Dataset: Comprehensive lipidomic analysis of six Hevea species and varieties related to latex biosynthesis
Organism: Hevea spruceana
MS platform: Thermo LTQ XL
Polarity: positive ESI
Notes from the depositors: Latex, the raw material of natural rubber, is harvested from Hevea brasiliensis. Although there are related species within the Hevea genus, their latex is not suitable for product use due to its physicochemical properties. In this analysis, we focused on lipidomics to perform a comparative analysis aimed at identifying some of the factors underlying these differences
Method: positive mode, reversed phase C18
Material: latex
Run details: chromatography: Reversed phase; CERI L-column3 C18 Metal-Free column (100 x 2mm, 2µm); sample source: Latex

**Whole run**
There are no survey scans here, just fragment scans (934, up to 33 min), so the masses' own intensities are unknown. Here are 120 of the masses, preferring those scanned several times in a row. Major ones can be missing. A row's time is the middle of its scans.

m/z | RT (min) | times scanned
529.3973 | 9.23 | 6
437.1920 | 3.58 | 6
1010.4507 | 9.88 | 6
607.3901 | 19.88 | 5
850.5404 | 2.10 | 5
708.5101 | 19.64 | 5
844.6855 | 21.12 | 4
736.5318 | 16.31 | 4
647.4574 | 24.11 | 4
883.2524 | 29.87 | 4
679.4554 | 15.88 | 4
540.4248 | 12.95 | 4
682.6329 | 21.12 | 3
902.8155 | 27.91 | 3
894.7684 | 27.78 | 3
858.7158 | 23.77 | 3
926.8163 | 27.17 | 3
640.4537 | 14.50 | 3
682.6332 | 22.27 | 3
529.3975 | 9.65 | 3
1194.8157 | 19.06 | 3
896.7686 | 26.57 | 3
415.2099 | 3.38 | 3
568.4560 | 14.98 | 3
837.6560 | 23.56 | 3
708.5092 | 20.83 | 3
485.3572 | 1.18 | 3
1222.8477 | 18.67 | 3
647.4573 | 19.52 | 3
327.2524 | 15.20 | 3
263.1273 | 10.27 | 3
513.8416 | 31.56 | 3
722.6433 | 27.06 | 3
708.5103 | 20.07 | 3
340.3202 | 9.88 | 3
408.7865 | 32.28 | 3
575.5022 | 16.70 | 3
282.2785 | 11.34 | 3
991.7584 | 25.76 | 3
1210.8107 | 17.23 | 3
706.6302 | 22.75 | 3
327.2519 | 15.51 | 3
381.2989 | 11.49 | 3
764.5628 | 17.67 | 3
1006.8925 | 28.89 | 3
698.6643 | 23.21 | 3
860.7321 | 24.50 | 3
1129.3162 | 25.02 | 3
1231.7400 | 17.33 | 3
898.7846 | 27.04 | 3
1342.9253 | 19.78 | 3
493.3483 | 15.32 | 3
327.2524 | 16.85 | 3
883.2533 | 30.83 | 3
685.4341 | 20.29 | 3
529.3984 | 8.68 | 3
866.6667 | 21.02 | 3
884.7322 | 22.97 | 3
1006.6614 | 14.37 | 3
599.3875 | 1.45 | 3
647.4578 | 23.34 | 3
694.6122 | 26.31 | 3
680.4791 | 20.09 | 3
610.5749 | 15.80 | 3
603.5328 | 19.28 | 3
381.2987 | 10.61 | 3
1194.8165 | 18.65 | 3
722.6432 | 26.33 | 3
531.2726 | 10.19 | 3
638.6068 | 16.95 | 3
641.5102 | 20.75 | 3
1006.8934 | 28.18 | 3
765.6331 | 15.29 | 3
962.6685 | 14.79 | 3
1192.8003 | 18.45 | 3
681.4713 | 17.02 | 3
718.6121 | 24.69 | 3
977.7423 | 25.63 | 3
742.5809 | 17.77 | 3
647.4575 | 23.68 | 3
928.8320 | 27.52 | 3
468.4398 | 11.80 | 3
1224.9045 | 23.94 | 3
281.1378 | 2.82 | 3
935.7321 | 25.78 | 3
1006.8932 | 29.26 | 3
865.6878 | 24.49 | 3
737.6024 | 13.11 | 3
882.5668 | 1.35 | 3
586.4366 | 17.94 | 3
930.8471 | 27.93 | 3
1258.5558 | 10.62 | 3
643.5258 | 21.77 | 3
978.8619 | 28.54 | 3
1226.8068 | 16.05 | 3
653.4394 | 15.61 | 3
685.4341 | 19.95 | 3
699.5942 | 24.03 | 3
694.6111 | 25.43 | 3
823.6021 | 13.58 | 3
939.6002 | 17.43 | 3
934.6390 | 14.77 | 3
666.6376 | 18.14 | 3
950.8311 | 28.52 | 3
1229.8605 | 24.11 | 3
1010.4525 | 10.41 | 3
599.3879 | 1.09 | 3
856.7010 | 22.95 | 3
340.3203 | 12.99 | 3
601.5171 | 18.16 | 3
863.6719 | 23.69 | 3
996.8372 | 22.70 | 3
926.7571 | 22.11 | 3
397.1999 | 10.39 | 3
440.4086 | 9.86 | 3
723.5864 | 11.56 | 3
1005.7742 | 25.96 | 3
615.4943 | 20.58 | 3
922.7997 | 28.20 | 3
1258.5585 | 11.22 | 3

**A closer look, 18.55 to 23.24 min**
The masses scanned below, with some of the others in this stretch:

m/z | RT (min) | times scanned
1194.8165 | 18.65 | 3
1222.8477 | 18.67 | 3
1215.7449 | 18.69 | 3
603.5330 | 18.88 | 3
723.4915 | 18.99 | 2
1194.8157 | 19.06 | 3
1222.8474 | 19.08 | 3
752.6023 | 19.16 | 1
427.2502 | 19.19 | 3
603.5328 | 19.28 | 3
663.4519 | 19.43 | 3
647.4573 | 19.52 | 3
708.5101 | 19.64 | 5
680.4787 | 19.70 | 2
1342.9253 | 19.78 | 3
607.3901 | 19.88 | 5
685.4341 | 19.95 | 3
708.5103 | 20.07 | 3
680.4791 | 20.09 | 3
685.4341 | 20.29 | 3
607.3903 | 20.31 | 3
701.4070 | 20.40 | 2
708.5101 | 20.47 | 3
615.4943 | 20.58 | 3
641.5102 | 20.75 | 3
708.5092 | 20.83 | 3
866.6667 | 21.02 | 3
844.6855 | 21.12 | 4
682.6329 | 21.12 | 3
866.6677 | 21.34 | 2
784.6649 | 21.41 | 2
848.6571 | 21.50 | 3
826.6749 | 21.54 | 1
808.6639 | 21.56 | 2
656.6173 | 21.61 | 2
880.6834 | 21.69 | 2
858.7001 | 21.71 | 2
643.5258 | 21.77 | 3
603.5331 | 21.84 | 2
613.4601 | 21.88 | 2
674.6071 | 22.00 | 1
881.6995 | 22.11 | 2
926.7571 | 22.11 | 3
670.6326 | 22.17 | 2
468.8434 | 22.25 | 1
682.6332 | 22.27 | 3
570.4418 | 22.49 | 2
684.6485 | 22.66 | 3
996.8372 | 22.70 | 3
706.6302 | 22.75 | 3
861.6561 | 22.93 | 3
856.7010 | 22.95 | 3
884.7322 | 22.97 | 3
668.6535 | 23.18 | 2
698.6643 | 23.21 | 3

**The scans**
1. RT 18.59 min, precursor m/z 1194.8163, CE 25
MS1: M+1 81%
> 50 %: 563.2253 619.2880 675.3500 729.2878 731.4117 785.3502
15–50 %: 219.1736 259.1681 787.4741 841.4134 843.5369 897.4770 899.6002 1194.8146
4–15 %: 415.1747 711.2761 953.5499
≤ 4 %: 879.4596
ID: Best structure, with high confidence: Antioxidant 1010, CC(C)(C)c1cc(CCC(=O)OCC(COC(=O)CCc2cc(C(C)(C)C)c(O)c(C(C)(C)C)c2)(COC(=O)CCc2cc(C(C)(C)C)c(O)c(C(C)(C)C)c2)COC(=O)CCc2cc(C(C)(C)C)c(O)c(C(C)(C)C)c2)cc(C(C)(C)C)c1O (C73H108O12, [M+NH4]+).
Fragment ions:
  219.1736: C15H23O+ (*Cc1cc(C(C)(C)C)c(O)c(C(C)(C)C)c1)
  259.1681: C17H23O2+
  675.3500: C40H51O9+
  729.2878: C41H45O12+
  731.4117: C44H59O9+
  785.3502: C45H53O12+
  787.4741: C48H67O9+
  841.4134: C49H61O12+
  843.5369: C52H75O9+
  899.6002: C56H83O9+
  1194.8146: C73H112NO12+ (precursor)

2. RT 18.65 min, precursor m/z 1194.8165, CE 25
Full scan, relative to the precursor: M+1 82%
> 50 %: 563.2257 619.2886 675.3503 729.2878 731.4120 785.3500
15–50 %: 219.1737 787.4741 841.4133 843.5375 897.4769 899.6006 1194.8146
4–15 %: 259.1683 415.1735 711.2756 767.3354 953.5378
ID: Best structure, with high confidence: Antioxidant 1010, CC(C)(C)c1cc(CCC(=O)OCC(COC(=O)CCc2cc(C(C)(C)C)c(O)c(C(C)(C)C)c2)(COC(=O)CCc2cc(C(C)(C)C)c(O)c(C(C)(C)C)c2)COC(=O)CCc2cc(C(C)(C)C)c(O)c(C(C)(C)C)c2)cc(C(C)(C)C)c1O (C73H108O12, [M+NH4]+).
Fragment ions:
  219.1737: C15H23O+ (*Cc1cc(C(C)(C)C)c(O)c(C(C)(C)C)c1)
  259.1683: C17H23O2+
  415.1735: C23H27O7+
  675.3503: C40H51O9+
  729.2878: C41H45O12+
  731.4120: C44H59O9+
  785.3500: C45H53O12+
  787.4741: C48H67O9+
  841.4133: C49H61O12+
  843.5375: C52H75O9+
  899.6006: C56H83O9+
  953.5378: C57H77O12+
  1194.8146: C73H112NO12+ (precursor)

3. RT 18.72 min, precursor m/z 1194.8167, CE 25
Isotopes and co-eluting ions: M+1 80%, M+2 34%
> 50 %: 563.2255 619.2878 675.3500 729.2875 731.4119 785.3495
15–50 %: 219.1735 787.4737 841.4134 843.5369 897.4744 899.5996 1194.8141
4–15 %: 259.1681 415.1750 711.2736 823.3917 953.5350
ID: Best structure, with high confidence: Antioxidant 1010, CC(C)(C)c1cc(CCC(=O)OCC(COC(=O)CCc2cc(C(C)(C)C)c(O)c(C(C)(C)C)c2)(COC(=O)CCc2cc(C(C)(C)C)c(O)c(C(C)(C)C)c2)COC(=O)CCc2cc(C(C)(C)C)c(O)c(C(C)(C)C)c2)cc(C(C)(C)C)c1O (C73H108O12, [M+NH4]+).
Fragment ions:
  219.1735: C15H23O+ (*Cc1cc(C(C)(C)C)c(O)c(C(C)(C)C)c1)
  259.1681: C17H23O2+
  675.3500: C40H51O9+
  729.2875: C41H45O12+
  731.4119: C44H59O9+
  785.3495: C45H53O12+
  787.4737: C48H67O9+
  841.4134: C49H61O12+
  843.5369: C52H75O9+
  897.4744: C53H69O12+
  899.5996: C56H83O9+
  953.5350: C57H77O12+
  1194.8141: C73H112NO12+ (precursor)

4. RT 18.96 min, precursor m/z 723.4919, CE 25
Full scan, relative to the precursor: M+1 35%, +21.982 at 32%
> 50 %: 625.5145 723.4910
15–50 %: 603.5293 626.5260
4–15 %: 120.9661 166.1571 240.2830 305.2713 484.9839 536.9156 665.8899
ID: Ion C39H73NaO8P+, likely [M+Na]+ of C39H73O8P; structure open.

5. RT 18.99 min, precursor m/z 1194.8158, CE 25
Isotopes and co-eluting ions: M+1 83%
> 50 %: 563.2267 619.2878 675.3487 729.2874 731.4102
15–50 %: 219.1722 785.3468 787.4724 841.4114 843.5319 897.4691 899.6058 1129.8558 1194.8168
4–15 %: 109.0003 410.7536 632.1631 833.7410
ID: Tentative composition C73H112NO12+.
Fragment ions:
  675.3487: C40H51O9+
  729.2874: C41H45O12+
  731.4102: C44H59O9+
  785.3468: C45H53O12+
  787.4724: C48H67O9+
  841.4114: C49H61O12+
  899.6058: C52H85NO11+•
  1194.8168: C73H112NO12+ (precursor)

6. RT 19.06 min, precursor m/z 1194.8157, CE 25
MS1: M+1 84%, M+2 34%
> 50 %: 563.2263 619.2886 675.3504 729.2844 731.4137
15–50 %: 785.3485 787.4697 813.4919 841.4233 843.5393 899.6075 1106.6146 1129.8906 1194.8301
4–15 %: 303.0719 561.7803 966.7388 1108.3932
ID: Tentative composition C73H112NO12+.

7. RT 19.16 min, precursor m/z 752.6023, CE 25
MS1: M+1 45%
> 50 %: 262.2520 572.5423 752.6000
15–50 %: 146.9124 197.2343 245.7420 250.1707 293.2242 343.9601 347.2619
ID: Probably HexCer 38:3;O2, C44H81NO8, as [M+H]+.

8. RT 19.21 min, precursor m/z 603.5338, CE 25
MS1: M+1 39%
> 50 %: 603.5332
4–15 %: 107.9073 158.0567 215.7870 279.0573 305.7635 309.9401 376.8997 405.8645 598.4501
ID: Likely inorganic or metal-containing ion.

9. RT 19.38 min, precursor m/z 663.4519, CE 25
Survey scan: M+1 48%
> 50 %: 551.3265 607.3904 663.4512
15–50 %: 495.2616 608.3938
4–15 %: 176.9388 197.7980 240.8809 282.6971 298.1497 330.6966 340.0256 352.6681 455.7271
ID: Likely Tris(2,4-di-tert-butylphenyl)phosphate, CC(C)(C)c1ccc(OP(=O)(Oc2ccc(C(C)(C)C)cc2C(C)(C)C)Oc2ccc(C(C)(C)C)cc2C(C)(C)C)c(C(C)(C)C)c1 (C42H63O4P, [M+H]+).

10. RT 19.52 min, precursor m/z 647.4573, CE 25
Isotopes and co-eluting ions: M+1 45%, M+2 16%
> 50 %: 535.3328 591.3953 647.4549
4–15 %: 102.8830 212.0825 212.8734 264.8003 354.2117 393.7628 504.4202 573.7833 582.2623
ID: Tentative composition C42H64O3P+.

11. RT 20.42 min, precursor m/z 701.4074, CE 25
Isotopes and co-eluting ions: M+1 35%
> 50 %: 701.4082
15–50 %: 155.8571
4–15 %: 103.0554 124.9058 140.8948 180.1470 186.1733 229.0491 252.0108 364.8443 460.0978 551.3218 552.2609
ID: The ion is C42H63KO4P+. Another ion of the same compound would help confirm this.

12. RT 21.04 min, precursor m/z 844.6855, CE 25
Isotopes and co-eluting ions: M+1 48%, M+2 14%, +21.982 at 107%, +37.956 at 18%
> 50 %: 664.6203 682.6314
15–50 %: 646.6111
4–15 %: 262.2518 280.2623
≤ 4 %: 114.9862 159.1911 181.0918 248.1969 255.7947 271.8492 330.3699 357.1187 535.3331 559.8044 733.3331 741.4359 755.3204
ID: Ion C48H94NO10+, likely [M+H]+ of C48H93NO10; structure open. Class: Sphingolipids.
Fragment ions:
  262.2518: C18H32N+
  280.2623: C18H34NO+
  646.6111: C42H80NO3+
  664.6203: C42H82NO4+
  682.6314: C42H84NO5+

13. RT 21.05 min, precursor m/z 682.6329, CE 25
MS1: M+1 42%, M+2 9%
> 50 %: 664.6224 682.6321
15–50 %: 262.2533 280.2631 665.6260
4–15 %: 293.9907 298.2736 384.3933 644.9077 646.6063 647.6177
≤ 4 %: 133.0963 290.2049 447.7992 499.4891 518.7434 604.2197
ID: Ion C42H84NO5+, likely [M+H]+ of C42H83NO5; structure open. Class: Sphingolipids.
Fragment ions:
  664.6224: C42H82NO4+ (loss of H2O)
  682.6321: C42H84NO5+ (precursor)

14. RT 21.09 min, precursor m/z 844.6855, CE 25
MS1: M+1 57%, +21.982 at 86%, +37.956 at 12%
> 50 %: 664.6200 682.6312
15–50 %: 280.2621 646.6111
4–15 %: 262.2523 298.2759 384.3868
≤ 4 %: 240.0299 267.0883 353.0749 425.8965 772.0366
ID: Ion C48H94NO10+, likely [M+H]+ of C48H93NO10; structure open. Class: Sphingolipids.
Fragment ions:
  262.2523: C18H32N+
  280.2621: C18H34NO+
  646.6111: C42H80NO3+
  664.6200: C42H82NO4+
  682.6312: C42H84NO5+

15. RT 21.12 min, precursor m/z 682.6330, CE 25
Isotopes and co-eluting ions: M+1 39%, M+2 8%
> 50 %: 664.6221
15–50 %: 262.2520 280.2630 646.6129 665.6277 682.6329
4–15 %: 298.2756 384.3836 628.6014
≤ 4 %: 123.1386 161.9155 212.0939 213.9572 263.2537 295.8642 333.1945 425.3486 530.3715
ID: Ion C42H84NO5+, likely [M+H]+ of C42H83NO5; structure open. Class: Sphingolipids.
Fragment ions:
  262.2520: C18H32N+
  280.2630: C18H34NO+
  628.6014: C42H78NO2+ (loss of 3 H2O)
  664.6221: C42H82NO4+ (loss of H2O)
  682.6329: C42H84NO5+ (precursor)

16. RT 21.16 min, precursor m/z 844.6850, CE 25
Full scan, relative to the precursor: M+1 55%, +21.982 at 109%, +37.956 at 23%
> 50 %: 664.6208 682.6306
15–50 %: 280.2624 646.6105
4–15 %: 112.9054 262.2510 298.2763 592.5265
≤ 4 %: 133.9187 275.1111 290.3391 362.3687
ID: Ion C48H94NO10+, likely [M+H]+ of C48H93NO10; structure open. Class: Sphingolipids.
Fragment ions:
  262.2510: C18H32N+
  280.2624: C18H34NO+
  592.5265: C37H70NO4+
  646.6105: C42H80NO3+
  664.6208: C42H82NO4+
  682.6306: C42H84NO5+

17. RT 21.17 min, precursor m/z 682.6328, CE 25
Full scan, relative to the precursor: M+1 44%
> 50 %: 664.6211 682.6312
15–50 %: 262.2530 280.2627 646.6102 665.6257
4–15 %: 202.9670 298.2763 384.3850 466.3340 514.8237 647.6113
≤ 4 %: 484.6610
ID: Ion C42H84NO5+, likely [M+H]+ of C42H83NO5; structure open. Class: Sphingolipids.
Fragment ions:
  280.2627: C18H34NO+
  646.6102: C42H80NO3+ (loss of 2 H2O)
  664.6211: C42H82NO4+ (loss of H2O)
  682.6312: C42H84NO5+ (precursor)

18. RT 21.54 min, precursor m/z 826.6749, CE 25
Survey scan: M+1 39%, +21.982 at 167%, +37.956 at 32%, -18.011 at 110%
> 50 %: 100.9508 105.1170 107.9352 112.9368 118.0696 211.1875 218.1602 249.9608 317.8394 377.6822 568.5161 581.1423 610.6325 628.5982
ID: A weak lead: HexCer 42:1;O4, C48H93NO10, [M+H-H2O]+. Some main peaks are unassigned, so the spectrum may be mixed.

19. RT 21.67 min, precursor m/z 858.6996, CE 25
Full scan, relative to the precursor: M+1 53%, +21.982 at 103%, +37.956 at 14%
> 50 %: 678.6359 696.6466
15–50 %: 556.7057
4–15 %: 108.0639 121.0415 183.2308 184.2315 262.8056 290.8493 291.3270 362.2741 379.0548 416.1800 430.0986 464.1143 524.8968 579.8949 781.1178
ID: Tentative composition C49H96NO10+.

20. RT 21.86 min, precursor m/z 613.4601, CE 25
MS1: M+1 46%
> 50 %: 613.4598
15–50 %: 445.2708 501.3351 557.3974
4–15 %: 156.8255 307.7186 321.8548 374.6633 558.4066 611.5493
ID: Ranked ion formulas (unconfirmed): C42H61O3+ 0.69. Top candidate: [M+H]+ of C42H60O3. Assuming C42H61O3+: assigned product ions: 557.3974 C38H53O3+, 501.3351 C34H45O3+, 445.2708 C30H37O3+. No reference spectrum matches.

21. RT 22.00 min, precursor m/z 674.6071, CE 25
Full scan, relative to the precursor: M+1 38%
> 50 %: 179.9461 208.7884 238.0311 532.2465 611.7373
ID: Likely inorganic or metal-containing ion.

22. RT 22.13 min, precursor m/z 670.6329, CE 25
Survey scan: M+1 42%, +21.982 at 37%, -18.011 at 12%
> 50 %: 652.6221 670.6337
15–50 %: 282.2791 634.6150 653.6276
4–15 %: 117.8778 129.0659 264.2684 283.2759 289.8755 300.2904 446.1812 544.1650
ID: Ion C41H84NO5+, likely [M+H]+ of C41H83NO5; structure open.
Fragment ions:
  652.6221: C41H82NO4+ (loss of H2O)
  670.6337: C41H84NO5+ (precursor)

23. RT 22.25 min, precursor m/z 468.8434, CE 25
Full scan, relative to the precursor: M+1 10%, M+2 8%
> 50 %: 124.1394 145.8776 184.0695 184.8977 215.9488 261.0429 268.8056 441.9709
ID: Likely inorganic or metal-containing ion.

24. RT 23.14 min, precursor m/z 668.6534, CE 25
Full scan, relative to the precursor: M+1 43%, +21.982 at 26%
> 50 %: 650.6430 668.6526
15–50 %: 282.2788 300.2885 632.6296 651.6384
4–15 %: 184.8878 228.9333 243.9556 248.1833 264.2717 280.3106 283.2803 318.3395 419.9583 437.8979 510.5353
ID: Probably Cer 42:0;O3, C42H85NO4, as [M+H]+.
Fragment ions:
  300.2885: C18H38NO2+
  632.6296: C42H82NO2+ (loss of 2 H2O)
  650.6430: C42H84NO3+ (loss of H2O)
  668.6526: C42H86NO4+ (precursor)

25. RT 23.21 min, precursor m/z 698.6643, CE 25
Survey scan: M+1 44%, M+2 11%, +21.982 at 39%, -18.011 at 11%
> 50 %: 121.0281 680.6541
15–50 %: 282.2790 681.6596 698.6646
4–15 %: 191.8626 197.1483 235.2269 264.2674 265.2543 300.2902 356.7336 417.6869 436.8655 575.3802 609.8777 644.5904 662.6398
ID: The ion is C43H88NO5+.

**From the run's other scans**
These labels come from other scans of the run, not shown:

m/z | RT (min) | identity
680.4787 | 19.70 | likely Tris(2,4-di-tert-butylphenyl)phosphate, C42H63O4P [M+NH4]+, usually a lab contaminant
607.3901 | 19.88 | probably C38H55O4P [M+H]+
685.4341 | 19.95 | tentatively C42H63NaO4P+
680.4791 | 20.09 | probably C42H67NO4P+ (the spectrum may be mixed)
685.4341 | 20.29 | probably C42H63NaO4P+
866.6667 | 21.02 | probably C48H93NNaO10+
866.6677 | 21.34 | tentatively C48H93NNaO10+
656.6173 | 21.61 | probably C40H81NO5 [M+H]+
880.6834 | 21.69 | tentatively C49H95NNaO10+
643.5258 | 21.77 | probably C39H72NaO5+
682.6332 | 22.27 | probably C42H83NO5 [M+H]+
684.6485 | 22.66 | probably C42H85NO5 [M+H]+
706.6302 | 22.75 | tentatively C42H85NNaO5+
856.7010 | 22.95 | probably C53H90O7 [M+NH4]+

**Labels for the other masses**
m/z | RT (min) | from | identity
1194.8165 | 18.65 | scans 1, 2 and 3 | Antioxidant 1010, C73H108O12 [M+NH4]+, usually a lab contaminant
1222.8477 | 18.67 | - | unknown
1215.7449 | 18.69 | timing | probably [M+K]+ of the molecule that gives 1194.8165 (Antioxidant 1010), usually a lab contaminant
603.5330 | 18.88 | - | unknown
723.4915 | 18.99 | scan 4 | probably C39H73O8P [M+Na]+
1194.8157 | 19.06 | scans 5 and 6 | tentatively C73H112NO12+
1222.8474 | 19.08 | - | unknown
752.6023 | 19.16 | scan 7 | likely HexCer 38:3;O2, C44H81NO8 [M+H]+
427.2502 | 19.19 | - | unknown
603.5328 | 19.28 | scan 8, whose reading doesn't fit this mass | unknown
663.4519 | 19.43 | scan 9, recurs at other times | likely Tris(2,4-di-tert-butylphenyl)phosphate, C42H63O4P [M+H]+, usually a lab contaminant (perhaps background, or a peak's tail)
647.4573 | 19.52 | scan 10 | tentatively C42H64O3P+
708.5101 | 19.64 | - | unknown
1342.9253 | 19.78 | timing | probably [2M+NH4]+ of the molecule that gives 680.4787 (likely Tris(2,4-di-tert-butylphenyl)phosphate), usually a lab contaminant
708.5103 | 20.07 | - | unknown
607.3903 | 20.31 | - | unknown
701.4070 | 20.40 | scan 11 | probably C42H63KO4P+
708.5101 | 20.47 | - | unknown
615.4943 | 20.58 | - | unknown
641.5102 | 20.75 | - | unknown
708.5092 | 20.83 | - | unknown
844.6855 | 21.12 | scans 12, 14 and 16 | probably C48H93NO10 [M+H]+
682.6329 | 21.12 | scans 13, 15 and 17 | probably C42H83NO5 [M+H]+
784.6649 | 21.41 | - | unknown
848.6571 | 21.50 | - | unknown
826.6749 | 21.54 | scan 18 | tentatively HexCer 42:1;O4, C48H93NO10 [M+H-H2O]+ (the spectrum may be mixed)
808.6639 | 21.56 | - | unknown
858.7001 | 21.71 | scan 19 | tentatively C49H96NO10+
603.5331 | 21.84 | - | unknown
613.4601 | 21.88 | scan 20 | unknown
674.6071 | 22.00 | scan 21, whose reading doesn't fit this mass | unknown
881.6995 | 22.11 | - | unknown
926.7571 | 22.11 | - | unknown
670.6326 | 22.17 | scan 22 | probably C41H83NO5 [M+H]+
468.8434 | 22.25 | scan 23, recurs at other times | probably an inorganic or metal-containing ion (perhaps background, or a peak's tail)
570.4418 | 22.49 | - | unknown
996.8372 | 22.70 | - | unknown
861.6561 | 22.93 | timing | probably [M+Na]+ of the molecule that gives 856.7010 (C53H90O7)
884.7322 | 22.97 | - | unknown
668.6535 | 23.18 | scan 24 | likely Cer 42:0;O3, C42H85NO4 [M+H]+
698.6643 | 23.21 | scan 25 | probably C43H88NO5+

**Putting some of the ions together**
- At 18.65 min, 2 masses probably come from one molecule, Antioxidant 1010 (C73H108O12), usually a lab contaminant: 1194.8165 [M+NH4]+ and 1215.7449 [M+K]+.
- At 19.70 min, 2 masses probably come from one molecule, likely Tris(2,4-di-tert-butylphenyl)phosphate (C42H63O4P), usually a lab contaminant: 680.4787 [M+NH4]+ and 1342.9253 [2M+NH4]+.
- At 22.95 min, 2 masses probably come from one molecule, C53H90O7: 856.7010 [M+NH4]+ and 861.6561 [M+Na]+.